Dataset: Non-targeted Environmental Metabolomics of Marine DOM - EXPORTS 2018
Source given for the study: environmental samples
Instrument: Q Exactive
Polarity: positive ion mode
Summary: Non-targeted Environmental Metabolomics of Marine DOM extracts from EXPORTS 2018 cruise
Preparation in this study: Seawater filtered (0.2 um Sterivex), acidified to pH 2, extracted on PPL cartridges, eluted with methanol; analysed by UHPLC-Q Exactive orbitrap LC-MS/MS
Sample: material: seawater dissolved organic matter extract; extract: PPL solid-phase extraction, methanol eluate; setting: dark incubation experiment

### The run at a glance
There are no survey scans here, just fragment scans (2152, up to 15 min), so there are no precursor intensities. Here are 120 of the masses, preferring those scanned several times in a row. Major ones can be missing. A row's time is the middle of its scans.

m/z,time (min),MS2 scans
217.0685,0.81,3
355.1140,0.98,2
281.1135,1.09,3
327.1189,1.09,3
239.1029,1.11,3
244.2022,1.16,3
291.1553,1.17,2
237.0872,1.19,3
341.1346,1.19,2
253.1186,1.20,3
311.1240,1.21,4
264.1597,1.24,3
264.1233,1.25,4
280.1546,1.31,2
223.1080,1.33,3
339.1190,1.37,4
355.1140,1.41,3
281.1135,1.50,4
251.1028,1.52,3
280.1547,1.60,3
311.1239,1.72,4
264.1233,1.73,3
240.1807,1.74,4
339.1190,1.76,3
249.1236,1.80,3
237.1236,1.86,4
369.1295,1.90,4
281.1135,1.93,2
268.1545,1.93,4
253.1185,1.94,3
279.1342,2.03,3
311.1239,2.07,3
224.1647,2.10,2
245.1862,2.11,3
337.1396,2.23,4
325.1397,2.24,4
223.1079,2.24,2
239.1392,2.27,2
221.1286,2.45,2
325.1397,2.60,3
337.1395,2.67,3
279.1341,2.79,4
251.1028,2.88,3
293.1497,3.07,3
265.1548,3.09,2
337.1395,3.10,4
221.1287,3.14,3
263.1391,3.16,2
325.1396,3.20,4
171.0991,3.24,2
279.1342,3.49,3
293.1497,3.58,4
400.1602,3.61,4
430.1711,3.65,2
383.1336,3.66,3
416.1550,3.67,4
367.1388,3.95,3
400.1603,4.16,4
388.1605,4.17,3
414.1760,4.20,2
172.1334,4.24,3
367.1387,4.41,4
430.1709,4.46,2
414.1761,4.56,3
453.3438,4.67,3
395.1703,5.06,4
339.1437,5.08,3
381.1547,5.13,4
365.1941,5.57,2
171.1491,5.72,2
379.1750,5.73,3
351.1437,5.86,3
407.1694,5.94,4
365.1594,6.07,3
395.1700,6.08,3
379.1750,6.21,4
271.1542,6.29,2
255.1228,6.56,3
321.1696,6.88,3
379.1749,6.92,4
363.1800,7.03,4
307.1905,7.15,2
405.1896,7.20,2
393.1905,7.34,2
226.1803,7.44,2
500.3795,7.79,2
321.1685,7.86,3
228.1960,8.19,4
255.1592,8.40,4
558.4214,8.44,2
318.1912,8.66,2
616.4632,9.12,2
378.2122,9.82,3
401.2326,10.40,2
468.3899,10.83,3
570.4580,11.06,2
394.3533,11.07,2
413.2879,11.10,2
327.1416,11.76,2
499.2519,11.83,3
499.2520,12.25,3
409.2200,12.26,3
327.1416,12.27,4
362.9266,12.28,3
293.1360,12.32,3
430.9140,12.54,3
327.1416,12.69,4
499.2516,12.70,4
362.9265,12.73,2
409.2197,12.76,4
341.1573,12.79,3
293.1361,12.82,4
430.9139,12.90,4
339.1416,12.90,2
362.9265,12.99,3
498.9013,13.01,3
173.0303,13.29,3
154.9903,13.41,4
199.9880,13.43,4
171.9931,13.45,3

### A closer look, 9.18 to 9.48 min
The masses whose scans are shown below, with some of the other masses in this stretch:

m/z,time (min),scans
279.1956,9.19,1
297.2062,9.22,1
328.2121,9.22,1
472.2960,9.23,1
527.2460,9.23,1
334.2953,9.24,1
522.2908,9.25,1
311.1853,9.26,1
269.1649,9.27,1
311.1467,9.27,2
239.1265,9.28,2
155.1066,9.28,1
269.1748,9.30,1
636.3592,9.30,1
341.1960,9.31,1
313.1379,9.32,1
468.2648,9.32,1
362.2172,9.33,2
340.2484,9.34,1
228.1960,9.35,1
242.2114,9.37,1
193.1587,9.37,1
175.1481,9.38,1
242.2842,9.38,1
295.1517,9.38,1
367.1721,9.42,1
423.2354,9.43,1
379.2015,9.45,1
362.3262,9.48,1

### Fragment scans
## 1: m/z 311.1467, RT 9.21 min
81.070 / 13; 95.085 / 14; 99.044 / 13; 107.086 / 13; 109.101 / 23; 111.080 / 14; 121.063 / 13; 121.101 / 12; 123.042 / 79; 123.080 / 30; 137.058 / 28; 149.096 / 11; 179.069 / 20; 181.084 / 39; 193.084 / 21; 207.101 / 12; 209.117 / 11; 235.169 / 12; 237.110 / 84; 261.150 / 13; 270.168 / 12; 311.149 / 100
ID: Fragments with one fitting formula: 149.096 C10H13O+, 123.080 C8H11O+, 121.101 C9H13+, 111.080 C7H11O+, 109.101 C8H13+, 107.086 C8H11+, 99.044 C5H7O2+, 95.085 C7H11+, 81.070 C6H9+. Formula: undetermined. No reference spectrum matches.

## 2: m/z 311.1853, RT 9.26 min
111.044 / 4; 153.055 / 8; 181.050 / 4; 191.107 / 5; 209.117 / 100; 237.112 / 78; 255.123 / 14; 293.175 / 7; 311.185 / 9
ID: Ion C17H27O5+, likely [M+H]+ of C17H26O5; structure open.
Peak formulas, by exact mass: 311.185 precursor; 293.175 C17H25O4+ (H2O lost); 255.123 C13H19O5+ (C4H8 lost); 237.112 C13H17O4+ (C4H10O lost); 209.117 C12H17O3+; 191.107 C12H15O2+; 181.050 C9H9O4+; 153.055 C8H9O3+; 111.044 C6H7O2+

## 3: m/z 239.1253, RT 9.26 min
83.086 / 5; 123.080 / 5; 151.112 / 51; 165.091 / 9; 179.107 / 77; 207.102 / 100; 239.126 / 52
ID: Ion C11H20NaO4+, likely [M+Na]+ of C11H20O4; structure open. A better scan would help confirm this.
Peak formulas, by exact mass: 239.126 precursor; 179.107 C11H15O2+; 165.091 C10H13O2+; 151.112 C10H15O+; 123.080 C8H11O+; 83.086 C6H11+

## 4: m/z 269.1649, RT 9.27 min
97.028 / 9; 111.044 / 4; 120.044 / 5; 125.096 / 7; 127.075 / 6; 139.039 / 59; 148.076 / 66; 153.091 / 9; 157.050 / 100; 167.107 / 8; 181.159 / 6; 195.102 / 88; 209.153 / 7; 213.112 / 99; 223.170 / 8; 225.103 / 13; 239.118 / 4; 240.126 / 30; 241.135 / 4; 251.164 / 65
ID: Fragments with one fitting formula: 125.096 C8H13O+. Formula: undetermined. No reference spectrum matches.

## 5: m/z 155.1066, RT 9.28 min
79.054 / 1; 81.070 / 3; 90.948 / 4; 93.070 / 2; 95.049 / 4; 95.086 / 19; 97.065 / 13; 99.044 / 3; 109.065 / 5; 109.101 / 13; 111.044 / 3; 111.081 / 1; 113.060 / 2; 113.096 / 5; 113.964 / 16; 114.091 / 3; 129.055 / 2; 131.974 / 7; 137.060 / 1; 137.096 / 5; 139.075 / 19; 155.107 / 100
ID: Ion C9H15O2+, likely [M+H]+ of C9H14O2; structure open.
Candidates for C9H14O2 [M+H]+, with the chance of each: 4-Oxo-2-nonenal, CCCCCC(=O)C=CC=O: 0.06; 5-pentyl-3H-furan-2-one, CCCCCC1=CCC(=O)O1: 0.06; 2-propan-2-ylcyclohexane-1,4-dione, CC(C)C1CC(=O)CCC1=O: 0.03; something else: 0.85
Peak formulas, by exact mass: 155.107 precursor; 139.075 C8H11O2+ (CH4 lost); 137.096 C9H13O+ (H2O lost); 113.096 C7H13O+ (C2H2O lost); 113.060 C6H9O2+ (C3H6 lost); 111.081 C7H11O+ (C2H4O lost); 111.044 C6H7O2+ (C3H8 lost); 109.101 C8H13+ (CH2O2 lost); 109.065 C7H9O+ (C2H6O lost); 99.044 C5H7O2+ (C4H8 lost); 97.065 C6H9O+ (C3H6O lost); 95.086 C7H11+ (C2H4O2 lost); 95.049 C6H7O+ (C3H8O lost); 93.070 C7H9+ (C2H6O2 lost); 81.070 C6H9+ (C3H6O2 lost); 79.054 C6H7+ (C3H8O2 lost)

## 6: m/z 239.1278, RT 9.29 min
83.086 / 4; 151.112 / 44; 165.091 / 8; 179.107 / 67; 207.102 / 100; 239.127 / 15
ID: The ion is C13H19O4+.
Peak formulas, by exact mass: 239.127 precursor; 207.102 C12H15O3+ (CH4O lost); 179.107 C11H15O2+ (C2H4O2 lost); 165.091 C10H13O2+ (C3H6O2 lost); 151.112 C10H15O+ (C3H4O3 lost); 83.086 C6H11+

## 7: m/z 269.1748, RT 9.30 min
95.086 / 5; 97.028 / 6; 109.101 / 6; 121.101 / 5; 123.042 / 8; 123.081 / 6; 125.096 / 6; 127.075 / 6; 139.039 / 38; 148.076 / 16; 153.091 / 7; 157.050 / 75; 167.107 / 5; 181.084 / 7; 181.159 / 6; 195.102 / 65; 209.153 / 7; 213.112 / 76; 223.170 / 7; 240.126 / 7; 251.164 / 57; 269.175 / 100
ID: The ion is C15H25O4+.
Peak formulas, by exact mass: 269.175 precursor; 251.164 C15H23O3+ (H2O lost); 223.170 C14H23O2+ (CH2O2 lost); 213.112 C11H17O4+ (C4H8 lost); 209.153 C13H21O2+ (C2H4O2 lost); 195.102 C11H15O3+ (C4H10O lost); 181.159 C12H21O+ (C3H4O3 lost); 167.107 C10H15O2+; 157.050 C7H9O4+; 153.091 C9H13O2+; 139.039 C7H7O3+; 127.075 C7H11O2+; 125.096 C8H13O+; 123.081 C8H11O+; 121.101 C9H13+; 109.101 C8H13+; 97.028 C5H5O2+; 95.086 C7H11+

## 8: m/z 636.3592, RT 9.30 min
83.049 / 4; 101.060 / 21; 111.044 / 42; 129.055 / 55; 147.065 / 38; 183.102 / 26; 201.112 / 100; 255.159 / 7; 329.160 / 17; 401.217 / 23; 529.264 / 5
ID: Ion C30H54NO13+, likely [M+NH4]+ of C30H50O13; structure open.
Candidates for C30H50O13 [M+NH4]+, with the chance of each: O=C(O)CCCCC(=O)OCCCCOC(=O)CCCCC(=O)OCCCCOC(=O)CCCCC(=O)OCCCCO (in silico): 0.19; something else: 0.81
Peak formulas, by exact mass: 401.217 C20H33O8+; 329.160 C16H25O7+; 255.159 C14H23O4+; 201.112 C10H17O4+; 183.102 C10H15O3+; 147.065 C6H11O4+; 129.055 C6H9O3+; 111.044 C6H7O2+; 101.060 C5H9O2+; 83.049 C5H7O+

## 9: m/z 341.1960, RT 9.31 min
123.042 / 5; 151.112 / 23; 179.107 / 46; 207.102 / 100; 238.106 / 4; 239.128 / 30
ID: Tentative composition C18H29O6+.
Peak formulas, by exact mass: 239.128 C13H19O4+; 207.102 C12H15O3+; 179.107 C11H15O2+; 151.112 C10H15O+

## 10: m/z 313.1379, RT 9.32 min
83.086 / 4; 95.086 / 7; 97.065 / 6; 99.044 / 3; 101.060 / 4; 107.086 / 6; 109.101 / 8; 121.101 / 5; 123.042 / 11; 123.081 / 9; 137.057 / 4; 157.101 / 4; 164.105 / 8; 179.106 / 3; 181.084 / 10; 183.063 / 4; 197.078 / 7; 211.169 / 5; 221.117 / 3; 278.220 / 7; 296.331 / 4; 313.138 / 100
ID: Fragments with one fitting formula: 157.101 C12H13+, 123.081 C8H11O+, 121.101 C9H13+, 109.101 C8H13+, 107.086 C8H11+, 101.060 C5H9O2+, 99.044 C5H7O2+, 97.065 C6H9O+, 95.086 C7H11+, 83.086 C6H11+. Formula: undetermined. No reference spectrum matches.

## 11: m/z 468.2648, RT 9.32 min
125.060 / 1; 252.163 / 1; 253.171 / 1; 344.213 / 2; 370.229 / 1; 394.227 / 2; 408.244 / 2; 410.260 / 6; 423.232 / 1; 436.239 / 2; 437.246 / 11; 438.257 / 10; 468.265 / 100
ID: Losses from the precursor: CH4O to 436.239, C2H4O2 to 408.244. Fragments with one fitting formula: 125.060 C7H9O2+. Formula: undetermined. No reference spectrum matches.

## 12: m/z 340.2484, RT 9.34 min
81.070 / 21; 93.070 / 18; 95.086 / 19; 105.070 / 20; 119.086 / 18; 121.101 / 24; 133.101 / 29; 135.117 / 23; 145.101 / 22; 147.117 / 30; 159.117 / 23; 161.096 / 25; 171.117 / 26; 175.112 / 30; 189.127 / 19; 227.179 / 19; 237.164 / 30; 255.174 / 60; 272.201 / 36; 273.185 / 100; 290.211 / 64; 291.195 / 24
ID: The ion is C19H34NO4+.
Peak formulas, by exact mass: 291.195 C18H27O3+; 290.211 C18H28NO2+; 273.185 C18H25O2+; 272.201 C18H26NO+; 255.174 C18H23O+; 237.164 C18H21+; 227.179 C17H23+; 175.112 C12H15O+; 171.117 C13H15+; 161.096 C11H13O+; 159.117 C12H15+; 147.117 C11H15+; 145.101 C11H13+; 135.117 C10H15+; 133.101 C10H13+; 121.101 C9H13+; 119.086 C9H11+; 105.070 C8H9+; 95.086 C7H11+; 93.070 C7H9+; 81.070 C6H9+

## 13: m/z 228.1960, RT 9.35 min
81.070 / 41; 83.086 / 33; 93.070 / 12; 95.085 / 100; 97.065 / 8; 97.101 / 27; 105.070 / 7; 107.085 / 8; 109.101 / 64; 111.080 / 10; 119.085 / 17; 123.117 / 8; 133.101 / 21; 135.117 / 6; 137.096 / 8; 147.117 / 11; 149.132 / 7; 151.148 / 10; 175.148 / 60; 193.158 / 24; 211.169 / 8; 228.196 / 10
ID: The ion is C13H26NO2+. Class: Fatty Acyls.
Peak formulas, by exact mass: 228.196 precursor; 211.169 C13H23O2+ (NH3 lost); 193.158 C13H21O+ (H2O + NH3 lost); 175.148 C13H19+ (2 H2O + NH3 lost); 151.148 C11H19+ (C2H7NO2 lost); 149.132 C11H17+; 147.117 C11H15+; 135.117 C10H15+; 133.101 C10H13+; 123.117 C9H15+; 119.085 C9H11+; 111.080 C7H11O+; 109.101 C8H13+; 107.085 C8H11+; 105.070 C8H9+; 97.101 C7H13+; 97.065 C6H9O+; 95.085 C7H11+; 93.070 C7H9+; 83.086 C6H11+; 81.070 C6H9+

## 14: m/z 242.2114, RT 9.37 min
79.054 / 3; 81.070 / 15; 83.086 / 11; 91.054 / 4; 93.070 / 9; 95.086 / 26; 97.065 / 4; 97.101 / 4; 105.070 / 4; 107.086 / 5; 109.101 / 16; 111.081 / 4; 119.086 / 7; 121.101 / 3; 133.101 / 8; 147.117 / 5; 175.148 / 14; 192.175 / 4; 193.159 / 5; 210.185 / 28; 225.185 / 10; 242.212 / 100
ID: The ion is C14H28NO2+.
Peak formulas, by exact mass: 242.212 precursor; 225.185 C14H25O2+ (NH3 lost); 210.185 C13H24NO+ (CH4O lost); 193.159 C13H21O+; 192.175 C13H22N+; 175.148 C13H19+; 147.117 C11H15+; 133.101 C10H13+; 121.101 C9H13+; 119.086 C9H11+; 111.081 C7H11O+; 109.101 C8H13+; 107.086 C8H11+; 105.070 C8H9+; 97.101 C7H13+; 97.065 C6H9O+; 95.086 C7H11+; 93.070 C7H9+; 91.054 C7H7+; 83.086 C6H11+; 81.070 C6H9+; 79.054 C6H7+

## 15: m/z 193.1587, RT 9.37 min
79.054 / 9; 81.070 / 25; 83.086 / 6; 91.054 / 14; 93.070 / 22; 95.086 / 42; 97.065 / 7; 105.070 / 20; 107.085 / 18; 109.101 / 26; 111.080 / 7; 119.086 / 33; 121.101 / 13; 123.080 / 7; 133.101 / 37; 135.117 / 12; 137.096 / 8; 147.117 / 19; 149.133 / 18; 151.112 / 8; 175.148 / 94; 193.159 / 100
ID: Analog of b-Caryophyllene oxide (C=C1CCC2OC2(C)CCC2C1CC2(C)C); mass difference -28.0313, -C2H4. So [M+H]+ of C13H20O. The scaffold is a hypothesis.
Peak formulas, by exact mass: 193.159 precursor; 175.148 C13H19+ (H2O lost); 151.112 C10H15O+ (C3H6 lost); 149.133 C11H17+ (C2H4O lost); 147.117 C11H15+ (C2H6O lost); 137.096 C9H13O+ (C4H8 lost); 135.117 C10H15+ (C3H6O lost); 133.101 C10H13+ (C3H8O lost); 123.080 C8H11O+ (C5H10 lost); 121.101 C9H13+ (C4H8O lost); 119.086 C9H11+ (C4H10O lost); 111.080 C7H11O+ (C6H10 lost); 109.101 C8H13+ (C5H8O lost); 107.085 C8H11+ (C5H10O lost); 105.070 C8H9+ (C5H12O lost); 97.065 C6H9O+ (C7H12 lost); 95.086 C7H11+ (C6H10O lost); 93.070 C7H9+; 91.054 C7H7+; 83.086 C6H11+; 81.070 C6H9+; 79.054 C6H7+

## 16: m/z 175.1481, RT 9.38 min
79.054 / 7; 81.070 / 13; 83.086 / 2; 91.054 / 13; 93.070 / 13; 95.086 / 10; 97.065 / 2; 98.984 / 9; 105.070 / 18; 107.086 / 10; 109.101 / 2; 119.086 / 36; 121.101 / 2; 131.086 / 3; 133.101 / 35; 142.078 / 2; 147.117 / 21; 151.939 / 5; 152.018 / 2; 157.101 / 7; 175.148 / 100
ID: Appears at about the same time as scan 15, and the two masses fit one molecule, C13H20O, as [M+H]+ there and [M+H-H2O]+ here. The ion is then C13H19+.
Peak formulas, by exact mass: 175.148 precursor; 147.117 C11H15+ (C2H4 lost); 133.101 C10H13+ (C3H6 lost); 131.086 C10H11+ (C3H8 lost); 121.101 C9H13+ (C4H6 lost); 119.086 C9H11+ (C4H8 lost); 109.101 C8H13+ (C5H6 lost); 107.086 C8H11+ (C5H8 lost); 105.070 C8H9+ (C5H10 lost); 95.086 C7H11+ (C6H8 lost); 93.070 C7H9+ (C6H10 lost); 91.054 C7H7+ (C6H12 lost); 83.086 C6H11+ (C7H8 lost); 81.070 C6H9+ (C7H10 lost); 79.054 C6H7+ (C7H12 lost)

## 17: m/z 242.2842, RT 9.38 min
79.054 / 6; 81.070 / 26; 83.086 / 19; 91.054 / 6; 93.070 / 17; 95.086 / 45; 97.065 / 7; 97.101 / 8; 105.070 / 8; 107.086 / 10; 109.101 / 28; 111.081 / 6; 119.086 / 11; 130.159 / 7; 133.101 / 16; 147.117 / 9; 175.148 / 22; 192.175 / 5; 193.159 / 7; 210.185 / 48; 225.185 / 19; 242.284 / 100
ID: Tentative composition C16H36N+.

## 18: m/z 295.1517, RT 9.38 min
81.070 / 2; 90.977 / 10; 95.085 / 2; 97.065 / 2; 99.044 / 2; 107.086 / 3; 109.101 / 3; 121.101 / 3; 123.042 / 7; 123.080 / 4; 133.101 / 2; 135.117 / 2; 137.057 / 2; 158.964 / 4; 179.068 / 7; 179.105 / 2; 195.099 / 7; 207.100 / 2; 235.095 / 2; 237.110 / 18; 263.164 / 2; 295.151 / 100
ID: Tentative composition C14H24NaO5+.
Peak formulas, by exact mass: 295.151 precursor; 237.110 C11H18NaO4+ (C3H6O lost); 235.095 C11H16NaO4+ (C3H8O lost); 207.100 C10H16NaO3+ (C4H8O2 lost); 195.099 C9H16NaO3+; 179.105 C9H16NaO2+; 179.068 C8H12NaO3+; 137.057 C6H10NaO2+; 135.117 C10H15+; 133.101 C10H13+; 123.080 C8H11O+; 123.042 C5H8NaO2+; 121.101 C9H13+; 109.101 C8H13+; 107.086 C8H11+; 99.044 C5H7O2+; 97.065 C6H9O+; 95.085 C7H11+; 81.070 C6H9+

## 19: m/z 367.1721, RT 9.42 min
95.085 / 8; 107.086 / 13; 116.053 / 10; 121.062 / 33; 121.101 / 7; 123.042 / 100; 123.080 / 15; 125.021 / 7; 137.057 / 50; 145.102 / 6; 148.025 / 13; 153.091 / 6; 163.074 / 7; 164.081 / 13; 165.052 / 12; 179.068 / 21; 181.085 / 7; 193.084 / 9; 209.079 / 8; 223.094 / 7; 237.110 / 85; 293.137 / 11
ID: Ion C17H28NaO7+, likely [M+Na]+ of C17H28O7; structure open.
Peak formulas, by exact mass: 293.137 C14H22NaO5+ (C3H6O2 lost); 237.110 C11H18NaO4+; 223.094 C10H16NaO4+; 209.079 C9H14NaO4+; 193.084 C9H14NaO3+; 181.085 C10H13O3+; 179.068 C8H12NaO3+; 165.052 C7H10NaO3+; 163.074 C8H12NaO2+; 153.091 C9H13O2+; 145.102 C11H13+; 137.057 C6H10NaO2+; 125.021 C4H6NaO3+; 123.080 C8H11O+; 123.042 C5H8NaO2+; 121.101 C9H13+; 121.062 C6H10NaO+; 107.086 C8H11+; 95.085 C7H11+

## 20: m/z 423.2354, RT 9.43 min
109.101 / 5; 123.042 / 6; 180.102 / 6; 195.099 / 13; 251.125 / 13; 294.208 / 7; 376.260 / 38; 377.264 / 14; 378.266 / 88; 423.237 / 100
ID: Ion C21H36NaO7+, likely [M+Na]+ of C21H36O7; structure open. Much of the strong signal is not assigned to this ion.

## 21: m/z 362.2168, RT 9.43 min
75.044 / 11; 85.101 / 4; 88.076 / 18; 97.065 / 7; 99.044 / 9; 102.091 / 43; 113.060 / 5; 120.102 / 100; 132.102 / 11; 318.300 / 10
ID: The ion is C17H32NO7+. A better scan would help confirm this.
Peak formulas, by exact mass: 113.060 C6H9O2+; 99.044 C5H7O2+; 97.065 C6H9O+; 85.101 C6H13+; 75.044 C3H7O2+

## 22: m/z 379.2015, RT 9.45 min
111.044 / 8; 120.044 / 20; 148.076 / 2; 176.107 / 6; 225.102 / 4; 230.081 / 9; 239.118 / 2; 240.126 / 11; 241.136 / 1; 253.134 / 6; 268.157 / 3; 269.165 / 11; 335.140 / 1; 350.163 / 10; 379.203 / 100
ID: Ion C23H27N2O3+, likely [M+H]+ of C23H26N2O3; structure open. Class: Benzene and substituted derivatives.
Peak formulas, by exact mass: 379.203 precursor; 350.163 C21H22N2O3+•; 335.140 C20H19N2O3+ (C3H8 lost); 269.165 C17H21N2O+; 268.157 C17H20N2O+•; 253.134 C16H17N2O+; 240.126 C15H16N2O+•; 239.118 C15H15N2O+; 230.081 C13H12NO3+; 225.102 C14H13N2O+; 176.107 C11H14NO+; 148.076 C9H10NO+; 120.044 C7H6NO+; 111.044 C6H7O2+

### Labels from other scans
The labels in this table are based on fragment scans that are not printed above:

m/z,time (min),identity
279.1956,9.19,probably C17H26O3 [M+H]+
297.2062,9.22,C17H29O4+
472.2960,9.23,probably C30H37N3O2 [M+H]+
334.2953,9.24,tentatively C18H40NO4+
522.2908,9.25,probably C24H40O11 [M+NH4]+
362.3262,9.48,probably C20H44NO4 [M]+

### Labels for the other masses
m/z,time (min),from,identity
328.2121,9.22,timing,probably [M+NH4]+ of the molecule that gives 311.1853 (C17H26O5)
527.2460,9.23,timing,probably [M+Na]+ of the molecule that gives 522.2908 (C24H40O11)
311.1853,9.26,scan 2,probably C17H26O5 [M+H]+
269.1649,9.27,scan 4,unassigned
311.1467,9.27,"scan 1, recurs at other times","unassigned (perhaps background, or a peak's tail)"
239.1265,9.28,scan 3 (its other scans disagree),probably C11H20O4 [M+Na]+
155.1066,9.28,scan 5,probably C9H14O2 [M+H]+
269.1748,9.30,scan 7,C15H25O4+
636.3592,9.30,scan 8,probably C30H50O13 [M+NH4]+
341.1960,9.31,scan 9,tentatively C18H29O6+
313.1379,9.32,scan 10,unassigned
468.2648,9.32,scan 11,unassigned
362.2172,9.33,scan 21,probably C17H32NO7+
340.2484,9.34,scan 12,C19H34NO4+
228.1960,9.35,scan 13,C13H26NO2+
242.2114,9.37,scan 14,C14H28NO2+
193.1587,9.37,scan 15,probably C13H20O [M+H]+
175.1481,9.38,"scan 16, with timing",probably [M+H-H2O]+ of the molecule that gives 193.1587 (C13H20O)
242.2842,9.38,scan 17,tentatively C16H36N+
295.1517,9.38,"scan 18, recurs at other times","tentatively C14H24NaO5+ (perhaps background, or a peak's tail)"
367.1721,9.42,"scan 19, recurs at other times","probably C17H28O7 [M+Na]+ (perhaps background, or a peak's tail)"
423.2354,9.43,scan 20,probably C21H36O7 [M+Na]+ (the spectrum may be mixed)
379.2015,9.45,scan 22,probably C23H26N2O3 [M+H]+

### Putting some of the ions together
- At 9.25 min, 2 masses probably come from one molecule, C24H40O11: 522.2908 [M+NH4]+ and 527.2460 [M+Na]+.
- At 9.26 min, 2 masses probably come from one molecule, C17H26O5: 311.1853 [M+H]+ and 328.2121 [M+NH4]+.
- At 9.37 min, 2 masses probably come from one molecule, C13H20O: 193.1587 [M+H]+ and 175.1481 [M+H-H2O]+.